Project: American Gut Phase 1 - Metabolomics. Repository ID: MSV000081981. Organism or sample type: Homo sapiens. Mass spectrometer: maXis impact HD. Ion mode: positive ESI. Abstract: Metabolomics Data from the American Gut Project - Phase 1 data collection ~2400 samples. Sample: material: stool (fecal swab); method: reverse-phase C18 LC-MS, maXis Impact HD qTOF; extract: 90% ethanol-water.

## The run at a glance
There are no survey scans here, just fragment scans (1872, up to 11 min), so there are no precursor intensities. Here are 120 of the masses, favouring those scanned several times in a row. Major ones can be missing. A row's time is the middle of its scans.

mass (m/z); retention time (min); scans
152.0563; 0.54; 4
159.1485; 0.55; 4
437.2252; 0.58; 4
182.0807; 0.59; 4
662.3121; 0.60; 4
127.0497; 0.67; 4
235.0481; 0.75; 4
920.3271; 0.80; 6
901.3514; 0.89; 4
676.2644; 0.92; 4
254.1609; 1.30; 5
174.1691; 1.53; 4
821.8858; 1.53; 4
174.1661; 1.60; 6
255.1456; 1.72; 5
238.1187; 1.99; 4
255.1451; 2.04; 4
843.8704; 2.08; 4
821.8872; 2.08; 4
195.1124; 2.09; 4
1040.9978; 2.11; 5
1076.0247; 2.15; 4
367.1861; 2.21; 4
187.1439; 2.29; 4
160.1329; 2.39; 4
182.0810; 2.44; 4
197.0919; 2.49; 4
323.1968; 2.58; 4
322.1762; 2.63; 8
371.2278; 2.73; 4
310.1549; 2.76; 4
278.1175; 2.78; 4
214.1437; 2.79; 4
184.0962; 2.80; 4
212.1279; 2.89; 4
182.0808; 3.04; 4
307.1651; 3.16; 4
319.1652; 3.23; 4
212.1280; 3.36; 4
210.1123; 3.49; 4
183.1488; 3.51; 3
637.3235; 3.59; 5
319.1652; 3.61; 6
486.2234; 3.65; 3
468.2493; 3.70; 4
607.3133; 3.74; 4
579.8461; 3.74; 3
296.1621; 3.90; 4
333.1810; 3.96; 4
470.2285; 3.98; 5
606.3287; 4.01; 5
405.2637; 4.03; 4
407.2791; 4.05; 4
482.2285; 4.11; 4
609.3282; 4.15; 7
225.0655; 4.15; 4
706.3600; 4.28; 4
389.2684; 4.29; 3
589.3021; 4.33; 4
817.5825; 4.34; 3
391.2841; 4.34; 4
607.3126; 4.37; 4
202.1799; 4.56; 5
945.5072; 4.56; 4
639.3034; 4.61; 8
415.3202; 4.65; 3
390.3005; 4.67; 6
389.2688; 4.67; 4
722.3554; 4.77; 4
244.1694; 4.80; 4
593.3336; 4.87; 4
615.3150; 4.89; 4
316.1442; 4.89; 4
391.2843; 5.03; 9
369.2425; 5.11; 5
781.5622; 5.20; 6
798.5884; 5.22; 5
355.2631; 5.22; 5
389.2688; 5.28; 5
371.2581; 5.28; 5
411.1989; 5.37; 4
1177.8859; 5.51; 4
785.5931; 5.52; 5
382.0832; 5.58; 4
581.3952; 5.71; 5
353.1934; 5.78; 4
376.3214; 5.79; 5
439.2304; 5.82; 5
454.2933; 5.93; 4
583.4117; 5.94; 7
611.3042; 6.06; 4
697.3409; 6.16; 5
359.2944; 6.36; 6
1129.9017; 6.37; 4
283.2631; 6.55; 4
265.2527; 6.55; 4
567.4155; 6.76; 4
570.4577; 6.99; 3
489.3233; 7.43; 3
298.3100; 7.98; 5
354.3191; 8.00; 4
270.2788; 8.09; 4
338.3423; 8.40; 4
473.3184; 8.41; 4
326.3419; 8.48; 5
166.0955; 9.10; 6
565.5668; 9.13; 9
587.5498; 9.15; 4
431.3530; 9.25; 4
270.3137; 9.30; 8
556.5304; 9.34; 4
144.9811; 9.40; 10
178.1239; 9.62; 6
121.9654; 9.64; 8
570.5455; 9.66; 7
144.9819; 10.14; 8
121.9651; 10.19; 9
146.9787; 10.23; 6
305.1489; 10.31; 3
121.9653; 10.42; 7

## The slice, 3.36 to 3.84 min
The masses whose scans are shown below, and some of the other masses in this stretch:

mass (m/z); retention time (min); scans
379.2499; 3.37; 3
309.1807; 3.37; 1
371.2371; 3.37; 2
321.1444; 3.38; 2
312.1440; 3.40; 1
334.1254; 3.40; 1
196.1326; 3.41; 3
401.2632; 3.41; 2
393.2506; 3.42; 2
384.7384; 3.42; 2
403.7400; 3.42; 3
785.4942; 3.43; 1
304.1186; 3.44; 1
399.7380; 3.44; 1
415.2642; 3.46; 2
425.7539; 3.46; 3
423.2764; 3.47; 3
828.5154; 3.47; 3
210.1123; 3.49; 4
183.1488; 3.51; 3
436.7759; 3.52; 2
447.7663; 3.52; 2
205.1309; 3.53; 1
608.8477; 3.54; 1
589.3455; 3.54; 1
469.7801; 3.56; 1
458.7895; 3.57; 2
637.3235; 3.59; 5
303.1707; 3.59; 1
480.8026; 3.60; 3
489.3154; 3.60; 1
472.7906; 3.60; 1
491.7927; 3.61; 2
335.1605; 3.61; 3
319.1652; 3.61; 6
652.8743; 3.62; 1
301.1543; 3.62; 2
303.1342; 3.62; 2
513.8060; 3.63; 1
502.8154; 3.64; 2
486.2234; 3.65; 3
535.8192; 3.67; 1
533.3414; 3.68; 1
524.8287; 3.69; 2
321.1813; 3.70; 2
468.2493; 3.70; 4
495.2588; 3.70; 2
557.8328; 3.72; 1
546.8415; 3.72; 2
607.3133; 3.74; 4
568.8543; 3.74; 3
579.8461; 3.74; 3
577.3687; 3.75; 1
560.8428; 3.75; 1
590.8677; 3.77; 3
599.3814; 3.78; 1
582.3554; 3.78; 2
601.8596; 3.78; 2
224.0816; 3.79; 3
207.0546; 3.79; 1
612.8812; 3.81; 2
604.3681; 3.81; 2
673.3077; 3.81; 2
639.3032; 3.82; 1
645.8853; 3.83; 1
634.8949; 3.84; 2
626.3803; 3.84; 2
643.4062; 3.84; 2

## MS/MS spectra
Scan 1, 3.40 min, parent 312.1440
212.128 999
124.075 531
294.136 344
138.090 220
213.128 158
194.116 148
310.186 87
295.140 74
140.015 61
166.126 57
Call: Best ion formula, uncertain: C15H22NO6+.
Annotated peaks:
  m/z 124.075 C7H10NO+
  m/z 138.090 C8H12NO+
  m/z 194.116 C11H16NO2+
  m/z 212.128 C11H18NO3+

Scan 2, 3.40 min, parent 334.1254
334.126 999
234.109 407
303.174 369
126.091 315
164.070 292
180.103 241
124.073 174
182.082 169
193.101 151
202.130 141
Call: Best ion formula, uncertain: C15H21NNaO6+. Another ion of the same compound would help confirm this.

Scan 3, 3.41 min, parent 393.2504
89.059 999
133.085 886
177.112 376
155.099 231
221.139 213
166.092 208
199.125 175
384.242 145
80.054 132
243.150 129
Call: Small ions: 89.059 C4H9O2+.

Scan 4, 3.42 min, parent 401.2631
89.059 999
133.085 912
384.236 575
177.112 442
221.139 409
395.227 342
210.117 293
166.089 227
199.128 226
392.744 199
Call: Best ion formula, uncertain: C20H37N2O6+. A better scan would help confirm this.
Annotated peaks:
  m/z 89.059 C4H9O2+
  m/z 133.085 C6H13O3+
  m/z 177.112 C8H17O4+
  m/z 384.236 C20H34NO6+

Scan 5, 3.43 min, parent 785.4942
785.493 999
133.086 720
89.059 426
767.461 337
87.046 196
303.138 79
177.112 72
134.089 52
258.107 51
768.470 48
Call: Tentatively HO-PEG17-OH, OCCOCCOCCOCCOCCOCCOCCOCCOCCOCCOCCOCCOCCOCCOCCOCCOCCO (C34H70O18, [M+NH4]+). What was isolated is the M+1 isotope of that ion.

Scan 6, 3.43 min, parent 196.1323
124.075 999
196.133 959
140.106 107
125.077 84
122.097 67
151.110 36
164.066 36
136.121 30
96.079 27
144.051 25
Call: Best ion formula, uncertain: C11H18NO2+.
Annotated peaks:
  m/z 122.097 C8H12N+
  m/z 124.075 C7H10NO+
  m/z 140.106 C8H14NO+
  m/z 196.133 C11H18NO2+ precursor

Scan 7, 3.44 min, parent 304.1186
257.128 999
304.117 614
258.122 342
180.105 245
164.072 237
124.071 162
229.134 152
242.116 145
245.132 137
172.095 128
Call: Best ion formula, uncertain: C16H18NO5+. Another ion of the same compound would help confirm this. Some main peaks are unassigned, so the spectrum may be mixed.

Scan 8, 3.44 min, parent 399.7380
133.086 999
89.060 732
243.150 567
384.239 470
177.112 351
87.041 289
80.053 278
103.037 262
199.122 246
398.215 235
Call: Small ions: 133.086 C6H13O3+, 89.060 C4H9O2+.

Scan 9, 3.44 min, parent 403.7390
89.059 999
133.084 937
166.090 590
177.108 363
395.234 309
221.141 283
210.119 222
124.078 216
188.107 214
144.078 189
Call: Small ions: 89.059 C4H9O2+.

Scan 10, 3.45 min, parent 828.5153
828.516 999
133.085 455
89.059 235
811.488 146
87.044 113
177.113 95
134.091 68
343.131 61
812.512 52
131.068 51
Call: Tentatively OCCOCCOCCOCCOCCOCCOCCOCCOCCOCCOCCOCCOCCOCCOCCOCCOCCOCCO (C36H74O19, [M+NH4]+). A better scan would help confirm this.
Structure candidates for C36H74O19 [M+NH4]+, most likely first:
  OCCOCCOCCOCCOCCOCCOCCOCCOCCOCCOCCOCCOCCOCCOCCOCCOCCOCCO, p=0.65
  none of these, p=0.35
Annotated peaks:
  m/z 87.044 C4H7O2+
  m/z 89.059 C4H9O2+
  m/z 133.085 C6H13O3+
  m/z 343.131 C23H19O3+
  m/z 811.488 C36H75O19+
  m/z 828.516 C36H78NO19+ precursor

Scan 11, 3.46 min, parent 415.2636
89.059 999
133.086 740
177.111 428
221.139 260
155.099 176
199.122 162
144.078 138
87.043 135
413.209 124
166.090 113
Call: Small ions: 133.086 C6H13O3+, 89.059 C4H9O2+.

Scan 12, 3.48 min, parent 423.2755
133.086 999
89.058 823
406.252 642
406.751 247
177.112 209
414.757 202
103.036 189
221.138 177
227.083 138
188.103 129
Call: Best ion formula, uncertain: C24H39O6+. A better scan would help confirm this.

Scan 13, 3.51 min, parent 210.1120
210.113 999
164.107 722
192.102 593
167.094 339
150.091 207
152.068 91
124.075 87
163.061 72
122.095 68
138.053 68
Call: Best ion formula, uncertain: C11H16NO3+. Possibly formed in the source.
Annotated peaks:
  m/z 122.095 C8H12N+
  m/z 124.075 C7H10NO+
  m/z 150.091 C9H12NO+
  m/z 164.107 C10H14NO+
  m/z 167.094 C9H13NO2+•
  m/z 192.102 C11H14NO2+
  m/z 210.113 C11H16NO3+ precursor

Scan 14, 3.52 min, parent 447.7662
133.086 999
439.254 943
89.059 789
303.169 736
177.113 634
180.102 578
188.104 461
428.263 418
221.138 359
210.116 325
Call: Small ions: 133.086 C6H13O3+, 89.059 C4H9O2+.

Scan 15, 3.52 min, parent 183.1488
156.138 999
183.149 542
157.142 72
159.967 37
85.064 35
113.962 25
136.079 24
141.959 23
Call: C10H19N2O+; most likely C10H18N2O as [M+H]+. No structure assigned. A better scan would help confirm this.
Annotated peaks:
  m/z 156.138 C9H18NO+
  m/z 183.149 C10H19N2O+ precursor

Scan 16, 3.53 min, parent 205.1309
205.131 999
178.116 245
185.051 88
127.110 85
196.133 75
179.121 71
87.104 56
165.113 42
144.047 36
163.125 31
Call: Comes out with scan 15, and together they fit one molecule, C10H18N2O, as [M+H]+ there and [M+Na]+ here. So this ion is probably C10H18N2NaO+.

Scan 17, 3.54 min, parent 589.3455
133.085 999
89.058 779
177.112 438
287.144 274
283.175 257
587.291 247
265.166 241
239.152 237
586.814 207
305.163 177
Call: Best ion formula, uncertain: C26H53O14+. A better scan would help confirm this.

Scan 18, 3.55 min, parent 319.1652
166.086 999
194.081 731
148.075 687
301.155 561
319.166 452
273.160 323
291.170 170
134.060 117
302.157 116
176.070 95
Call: Composition C17H23N2O4+; not identified further.
Annotated peaks:
  m/z 134.060 C8H8NO+
  m/z 148.075 C9H10NO+
  m/z 166.086 C9H12NO2+
  m/z 176.070 C10H10NO2+
  m/z 194.081 C10H12NO3+
  m/z 273.160 C16H21N2O2+
  m/z 291.170 C16H23N2O3+
  m/z 301.155 C17H21N2O3+
  m/z 319.166 C17H23N2O4+ precursor

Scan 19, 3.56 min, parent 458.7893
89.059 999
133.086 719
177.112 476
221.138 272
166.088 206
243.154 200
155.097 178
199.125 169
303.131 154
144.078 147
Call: Small ions: 133.086 C6H13O3+, 89.059 C4H9O2+.

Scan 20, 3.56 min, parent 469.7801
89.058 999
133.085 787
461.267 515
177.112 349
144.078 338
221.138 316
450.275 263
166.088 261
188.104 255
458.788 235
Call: No annotation.

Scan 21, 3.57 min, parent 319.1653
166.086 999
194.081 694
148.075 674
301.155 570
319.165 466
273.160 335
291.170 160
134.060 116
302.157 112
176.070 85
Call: Composition C17H23N2O4+; not identified further.
Annotated peaks:
  m/z 134.060 C8H8NO+
  m/z 148.075 C9H10NO+
  m/z 166.086 C9H12NO2+
  m/z 176.070 C10H10NO2+
  m/z 194.081 C10H12NO3+
  m/z 273.160 C16H21N2O2+
  m/z 291.170 C16H23N2O3+
  m/z 301.155 C17H21N2O3+
  m/z 319.165 C17H23N2O4+ precursor

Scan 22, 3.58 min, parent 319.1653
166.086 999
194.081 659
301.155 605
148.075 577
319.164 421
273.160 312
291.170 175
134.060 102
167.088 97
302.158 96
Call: Composition C17H23N2O4+; not identified further.
Annotated peaks:
  m/z 134.060 C8H8NO+
  m/z 148.075 C9H10NO+
  m/z 166.086 C9H12NO2+
  m/z 194.081 C10H12NO3+
  m/z 273.160 C16H21N2O2+
  m/z 291.170 C16H23N2O3+
  m/z 301.155 C17H21N2O3+
  m/z 319.164 C17H23N2O4+ precursor

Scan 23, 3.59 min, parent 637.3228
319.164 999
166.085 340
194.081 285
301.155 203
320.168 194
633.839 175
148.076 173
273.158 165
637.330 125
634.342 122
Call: Best ion formula, uncertain: C34H45N4O8+.
Annotated peaks:
  m/z 148.076 C9H10NO+
  m/z 166.085 C9H12NO2+
  m/z 194.081 C10H12NO3+
  m/z 273.158 C16H21N2O2+
  m/z 301.155 C17H21N2O3+
  m/z 319.164 C17H23N2O4+

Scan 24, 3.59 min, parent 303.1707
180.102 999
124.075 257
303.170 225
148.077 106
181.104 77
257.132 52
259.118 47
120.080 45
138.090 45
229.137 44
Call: Composition C17H23N2O3+; not identified further. Possibly formed in the source.
Annotated peaks:
  m/z 120.080 C8H10N+
  m/z 124.075 C7H10NO+
  m/z 180.102 C10H14NO2+
  m/z 303.170 C17H23N2O3+ precursor

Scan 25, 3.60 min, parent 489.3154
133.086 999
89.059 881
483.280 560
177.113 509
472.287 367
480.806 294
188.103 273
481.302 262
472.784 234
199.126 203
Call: Mass differences fit NH3 to 472.287. Small ions: 133.086 C6H13O3+, 89.059 C4H9O2+.

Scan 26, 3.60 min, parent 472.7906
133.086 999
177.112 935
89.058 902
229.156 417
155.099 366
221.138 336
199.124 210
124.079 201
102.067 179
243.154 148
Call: Small ions: 133.086 C6H13O3+.

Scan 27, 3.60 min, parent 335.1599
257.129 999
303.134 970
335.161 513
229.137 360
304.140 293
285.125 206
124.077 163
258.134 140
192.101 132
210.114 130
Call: C17H23N2O5+; most likely C17H22N2O5 as [M+H]+. No structure assigned.
Annotated peaks:
  m/z 192.101 C11H14NO2+
  m/z 210.114 C14H14N2+•
  m/z 257.129 C15H17N2O2+
  m/z 303.134 C16H19N2O4+
  m/z 304.140 C16H20N2O4+•
  m/z 335.161 C17H23N2O5+ precursor

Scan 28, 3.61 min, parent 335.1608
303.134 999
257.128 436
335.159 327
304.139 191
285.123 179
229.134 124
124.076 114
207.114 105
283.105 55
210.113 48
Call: C17H23N2O5+; most likely C17H22N2O5 as [M+H]+. No structure assigned.
Annotated peaks:
  m/z 124.076 C7H10NO+
  m/z 210.113 C11H16NO3+
  m/z 257.128 C15H17N2O2+
  m/z 285.123 C16H17N2O3+
  m/z 303.134 C16H19N2O4+
  m/z 335.159 C17H23N2O5+ precursor

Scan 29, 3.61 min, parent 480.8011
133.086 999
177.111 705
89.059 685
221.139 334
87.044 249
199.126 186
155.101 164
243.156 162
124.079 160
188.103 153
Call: Small ions: 133.086 C6H13O3+, 89.059 C4H9O2+, 87.044 C4H7O2+.

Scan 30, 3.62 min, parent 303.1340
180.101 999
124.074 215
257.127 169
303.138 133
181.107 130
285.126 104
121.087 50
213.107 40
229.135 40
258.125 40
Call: Composition C16H19N2O4+; not identified further.
Annotated peaks:
  m/z 180.101 C10H14NO2+
  m/z 257.127 C15H17N2O2+

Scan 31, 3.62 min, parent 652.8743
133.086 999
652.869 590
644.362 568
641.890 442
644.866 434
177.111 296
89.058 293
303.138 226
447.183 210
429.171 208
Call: Small ions: 133.086 C6H13O3+.

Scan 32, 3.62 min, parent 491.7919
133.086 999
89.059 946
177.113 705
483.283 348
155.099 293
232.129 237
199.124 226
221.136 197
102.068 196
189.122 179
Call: Small ions: 133.086 C6H13O3+, 89.059 C4H9O2+.

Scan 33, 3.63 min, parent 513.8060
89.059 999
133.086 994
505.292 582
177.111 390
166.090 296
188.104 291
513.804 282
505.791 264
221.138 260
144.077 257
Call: Small ions: 133.086 C6H13O3+, 89.059 C4H9O2+.

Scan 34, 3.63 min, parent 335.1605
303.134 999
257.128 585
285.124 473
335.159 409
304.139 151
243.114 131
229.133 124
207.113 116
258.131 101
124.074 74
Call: C17H23N2O5+; most likely C17H22N2O5 as [M+H]+. No structure assigned.
Annotated peaks:
  m/z 207.113 C11H15N2O2+
  m/z 229.133 C14H17N2O+
  m/z 257.128 C15H17N2O2+
  m/z 285.124 C16H17N2O3+
  m/z 303.134 C16H19N2O4+
  m/z 335.159 C17H23N2O5+ precursor

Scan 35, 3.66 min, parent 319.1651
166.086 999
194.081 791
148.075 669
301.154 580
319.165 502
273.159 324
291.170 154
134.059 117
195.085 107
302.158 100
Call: Composition C17H23N2O4+; not identified further.
Annotated peaks:
  m/z 134.059 C8H8NO+
  m/z 148.075 C9H10NO+
  m/z 166.086 C9H12NO2+
  m/z 194.081 C10H12NO3+
  m/z 273.159 C16H21N2O2+
  m/z 291.170 C16H23N2O3+
  m/z 301.154 C17H21N2O3+
  m/z 319.165 C17H23N2O4+ precursor

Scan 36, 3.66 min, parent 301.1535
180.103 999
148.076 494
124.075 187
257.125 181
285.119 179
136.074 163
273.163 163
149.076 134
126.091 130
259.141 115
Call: Best ion formula, uncertain: C17H21N2O3+. Another ion of the same compound would help confirm this.

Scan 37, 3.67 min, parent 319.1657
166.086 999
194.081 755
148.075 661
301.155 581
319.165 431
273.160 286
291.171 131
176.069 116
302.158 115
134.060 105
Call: C17H23N2O4+; most likely C17H22N2O4 as [M+H]+. No structure assigned.
Annotated peaks:
  m/z 134.060 C8H8NO+
  m/z 148.075 C9H10NO+
  m/z 166.086 C9H12NO2+
  m/z 176.069 C10H10NO2+
  m/z 194.081 C10H12NO3+
  m/z 273.160 C16H21N2O2+
  m/z 301.155 C17H21N2O3+
  m/z 319.165 C17H23N2O4+ precursor

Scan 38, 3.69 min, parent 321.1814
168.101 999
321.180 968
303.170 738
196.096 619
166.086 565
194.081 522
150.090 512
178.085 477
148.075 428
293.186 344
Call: C17H25N2O4+; most likely C17H24N2O4 as [M+H]+. No structure assigned.
Annotated peaks:
  m/z 148.075 C9H10NO+
  m/z 150.090 C9H12NO+
  m/z 166.086 C9H12NO2+
  m/z 168.101 C9H14NO2+
  m/z 178.085 C10H12NO2+
  m/z 194.081 C10H12NO3+
  m/z 196.096 C10H14NO3+
  m/z 293.186 C16H25N2O3+
  m/z 303.170 C17H23N2O3+
  m/z 321.180 C17H25N2O4+ precursor

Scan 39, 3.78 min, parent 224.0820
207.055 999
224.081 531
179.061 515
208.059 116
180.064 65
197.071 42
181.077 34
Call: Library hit: phenazine-1-carboxamide; C13H9N3O; [M+H]+; NC(=O)c1cccc2nc3ccccc3nc12.
Annotated peaks:
  m/z 179.061 C12H7N2+
  m/z 197.071 C12H9N2O+
  m/z 207.055 C13H7N2O+
  m/z 224.081 C13H10N3O+ precursor

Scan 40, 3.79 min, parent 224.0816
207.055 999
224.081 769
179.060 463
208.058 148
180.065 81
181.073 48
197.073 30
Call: [M+H]+ of C13H9N3O: phenazine-1-carboxamide, NC(=O)c1cccc2nc3ccccc3nc12.
Structure candidates for C13H9N3O [M+H]+, most likely first:
  phenazine-1-carboxamide, NC(=O)c1cccc2nc3ccccc3nc12, p=0.92
  none of these, p=0.08
Annotated peaks:
  m/z 179.060 C12H7N2+
  m/z 207.055 C13H7N2O+
  m/z 224.081 C13H10N3O+ precursor

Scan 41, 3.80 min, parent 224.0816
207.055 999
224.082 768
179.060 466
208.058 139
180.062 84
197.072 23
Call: Formula C13H9N3O, ion [M+H]+. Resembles phenazine-1-carboxamide (NC(=O)c1cccc2nc3ccccc3nc12) but not peak for peak; possibly an isomer.
Annotated peaks:
  m/z 179.060 C12H7N2+
  m/z 207.055 C13H7N2O+
  m/z 224.082 C13H10N3O+ precursor

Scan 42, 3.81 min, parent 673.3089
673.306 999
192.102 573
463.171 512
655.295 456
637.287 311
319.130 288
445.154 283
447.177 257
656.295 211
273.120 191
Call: Formula only (level 4): C36H43F3N2O7, [M+H]+.
Annotated peaks:
  m/z 445.154 C23H23F2N2O5+
  m/z 637.287 C36H40F3N2O5+
  m/z 655.295 C36H42F3N2O6+
  m/z 673.306 C36H44F3N2O7+ precursor

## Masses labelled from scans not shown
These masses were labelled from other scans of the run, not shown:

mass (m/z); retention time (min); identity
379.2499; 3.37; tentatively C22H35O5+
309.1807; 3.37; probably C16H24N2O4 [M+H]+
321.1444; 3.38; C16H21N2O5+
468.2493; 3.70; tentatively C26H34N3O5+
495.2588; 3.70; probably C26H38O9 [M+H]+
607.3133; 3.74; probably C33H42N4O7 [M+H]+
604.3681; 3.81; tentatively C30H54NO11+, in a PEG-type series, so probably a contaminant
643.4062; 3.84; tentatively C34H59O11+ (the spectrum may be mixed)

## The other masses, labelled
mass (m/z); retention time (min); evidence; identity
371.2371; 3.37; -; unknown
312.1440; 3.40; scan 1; tentatively C15H22NO6+
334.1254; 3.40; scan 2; tentatively C15H21NNaO6+
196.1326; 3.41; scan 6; tentatively C11H18NO2+
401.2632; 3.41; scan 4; tentatively C20H37N2O6+
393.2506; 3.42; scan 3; unknown
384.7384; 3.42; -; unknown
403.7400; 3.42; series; likely a PEG-type polymer or detergent, one of a series with steps of C2H4O
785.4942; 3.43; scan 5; perhaps an isotope peak of C34H74NO18+
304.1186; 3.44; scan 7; tentatively C16H18NO5+ (the spectrum may be mixed)
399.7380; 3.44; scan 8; unknown
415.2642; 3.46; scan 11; unknown
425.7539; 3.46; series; likely a PEG-type polymer or detergent, one of a series with steps of C2H4O
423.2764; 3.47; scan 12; tentatively C24H39O6+
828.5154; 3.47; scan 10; tentatively OCCOCCOCCOCCOCCOCCOCCOCCOCCOCCOCCOCCOCCOCCOCCOCCOCCOCCO, C36H74O19 [M+NH4]+, usually a lab contaminant
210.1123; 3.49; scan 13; tentatively C11H16NO3+
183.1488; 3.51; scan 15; probably C10H18N2O [M+H]+
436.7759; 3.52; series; likely a PEG-type polymer or detergent, one of a series with steps of C2H4O
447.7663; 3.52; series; likely a PEG-type polymer or detergent, one of a series with steps of C2H4O
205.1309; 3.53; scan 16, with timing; probably [M+Na]+ of the molecule that gives 183.1488 (C10H18N2O)
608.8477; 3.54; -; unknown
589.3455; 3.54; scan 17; tentatively C26H53O14+
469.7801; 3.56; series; likely a PEG-type polymer or detergent, one of a series with steps of C2H4O
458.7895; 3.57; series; likely a PEG-type polymer or detergent, one of a series with steps of C2H4O
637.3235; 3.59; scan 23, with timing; probably [2M+H]+ of the molecule that gives 319.1652 (C17H22N2O4)
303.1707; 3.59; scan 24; probably C17H23N2O3+
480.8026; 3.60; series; likely a PEG-type polymer or detergent, one of a series with steps of C2H4O
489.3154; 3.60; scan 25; unknown
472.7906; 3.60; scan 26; unknown
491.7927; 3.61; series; likely a PEG-type polymer or detergent, one of a series with steps of C2H4O
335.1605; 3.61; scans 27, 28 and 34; probably C17H22N2O5 [M+H]+
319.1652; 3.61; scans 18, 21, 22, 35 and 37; probably C17H22N2O4 [M+H]+
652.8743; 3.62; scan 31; unknown
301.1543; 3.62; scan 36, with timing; probably [M+H-H2O]+ of the molecule that gives 319.1652 (C17H22N2O4)
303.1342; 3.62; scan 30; C16H19N2O4+
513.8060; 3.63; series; likely a PEG-type polymer or detergent, one of a series with steps of C2H4O
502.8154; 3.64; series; likely a PEG-type polymer or detergent, one of a series with steps of C2H4O
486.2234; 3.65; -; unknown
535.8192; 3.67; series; likely a PEG-type polymer or detergent, one of a series with steps of C2H4O
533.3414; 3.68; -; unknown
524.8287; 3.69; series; likely a PEG-type polymer or detergent, one of a series with steps of C2H4O
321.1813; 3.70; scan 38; probably C17H24N2O4 [M+H]+
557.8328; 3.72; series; likely a PEG-type polymer or detergent, one of a series with steps of C2H4O
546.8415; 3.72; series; likely a PEG-type polymer or detergent, one of a series with steps of C2H4O
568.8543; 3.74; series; likely a PEG-type polymer or detergent, one of a series with steps of C2H4O
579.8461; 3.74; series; likely a PEG-type polymer or detergent, one of a series with steps of C2H4O
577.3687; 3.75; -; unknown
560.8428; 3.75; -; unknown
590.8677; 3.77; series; likely a PEG-type polymer or detergent, one of a series with steps of C2H4O
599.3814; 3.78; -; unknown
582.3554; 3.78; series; likely a PEG-type polymer or detergent, one of a series with steps of C2H4O
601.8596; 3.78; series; likely a PEG-type polymer or detergent, one of a series with steps of C2H4O
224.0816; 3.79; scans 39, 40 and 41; putatively phenazine-1-carboxamide, C13H9N3O [M+H]+
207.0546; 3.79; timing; probably [M+H-NH3]+ of the molecule that gives 224.0816 (putatively phenazine-1-carboxamide)
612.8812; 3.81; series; likely a PEG-type polymer or detergent, one of a series with steps of C2H4O
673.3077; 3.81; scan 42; probably C36H43F3N2O7 [M+H]+
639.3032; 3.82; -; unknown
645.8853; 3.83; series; likely a PEG-type polymer or detergent, one of a series with steps of C2H4O
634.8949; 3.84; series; likely a PEG-type polymer or detergent, one of a series with steps of C2H4O
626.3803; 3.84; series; likely a PEG-type polymer or detergent, one of a series with steps of C2H4O

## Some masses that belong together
- At 3.51 min, 2 masses probably come from one molecule, C10H18N2O: 183.1488 [M+H]+ and 205.1309 [M+Na]+.
- At 3.61 min, 3 masses probably come from one molecule, C17H22N2O4: 319.1652 [M+H]+, 301.1543 [M+H-H2O]+ and 637.3235 [2M+H]+.
- At 3.79 min, 2 masses probably come from one molecule, putatively phenazine-1-carboxamide (C13H9N3O): 224.0816 [M+H]+ and 207.0546 [M+H-NH3]+.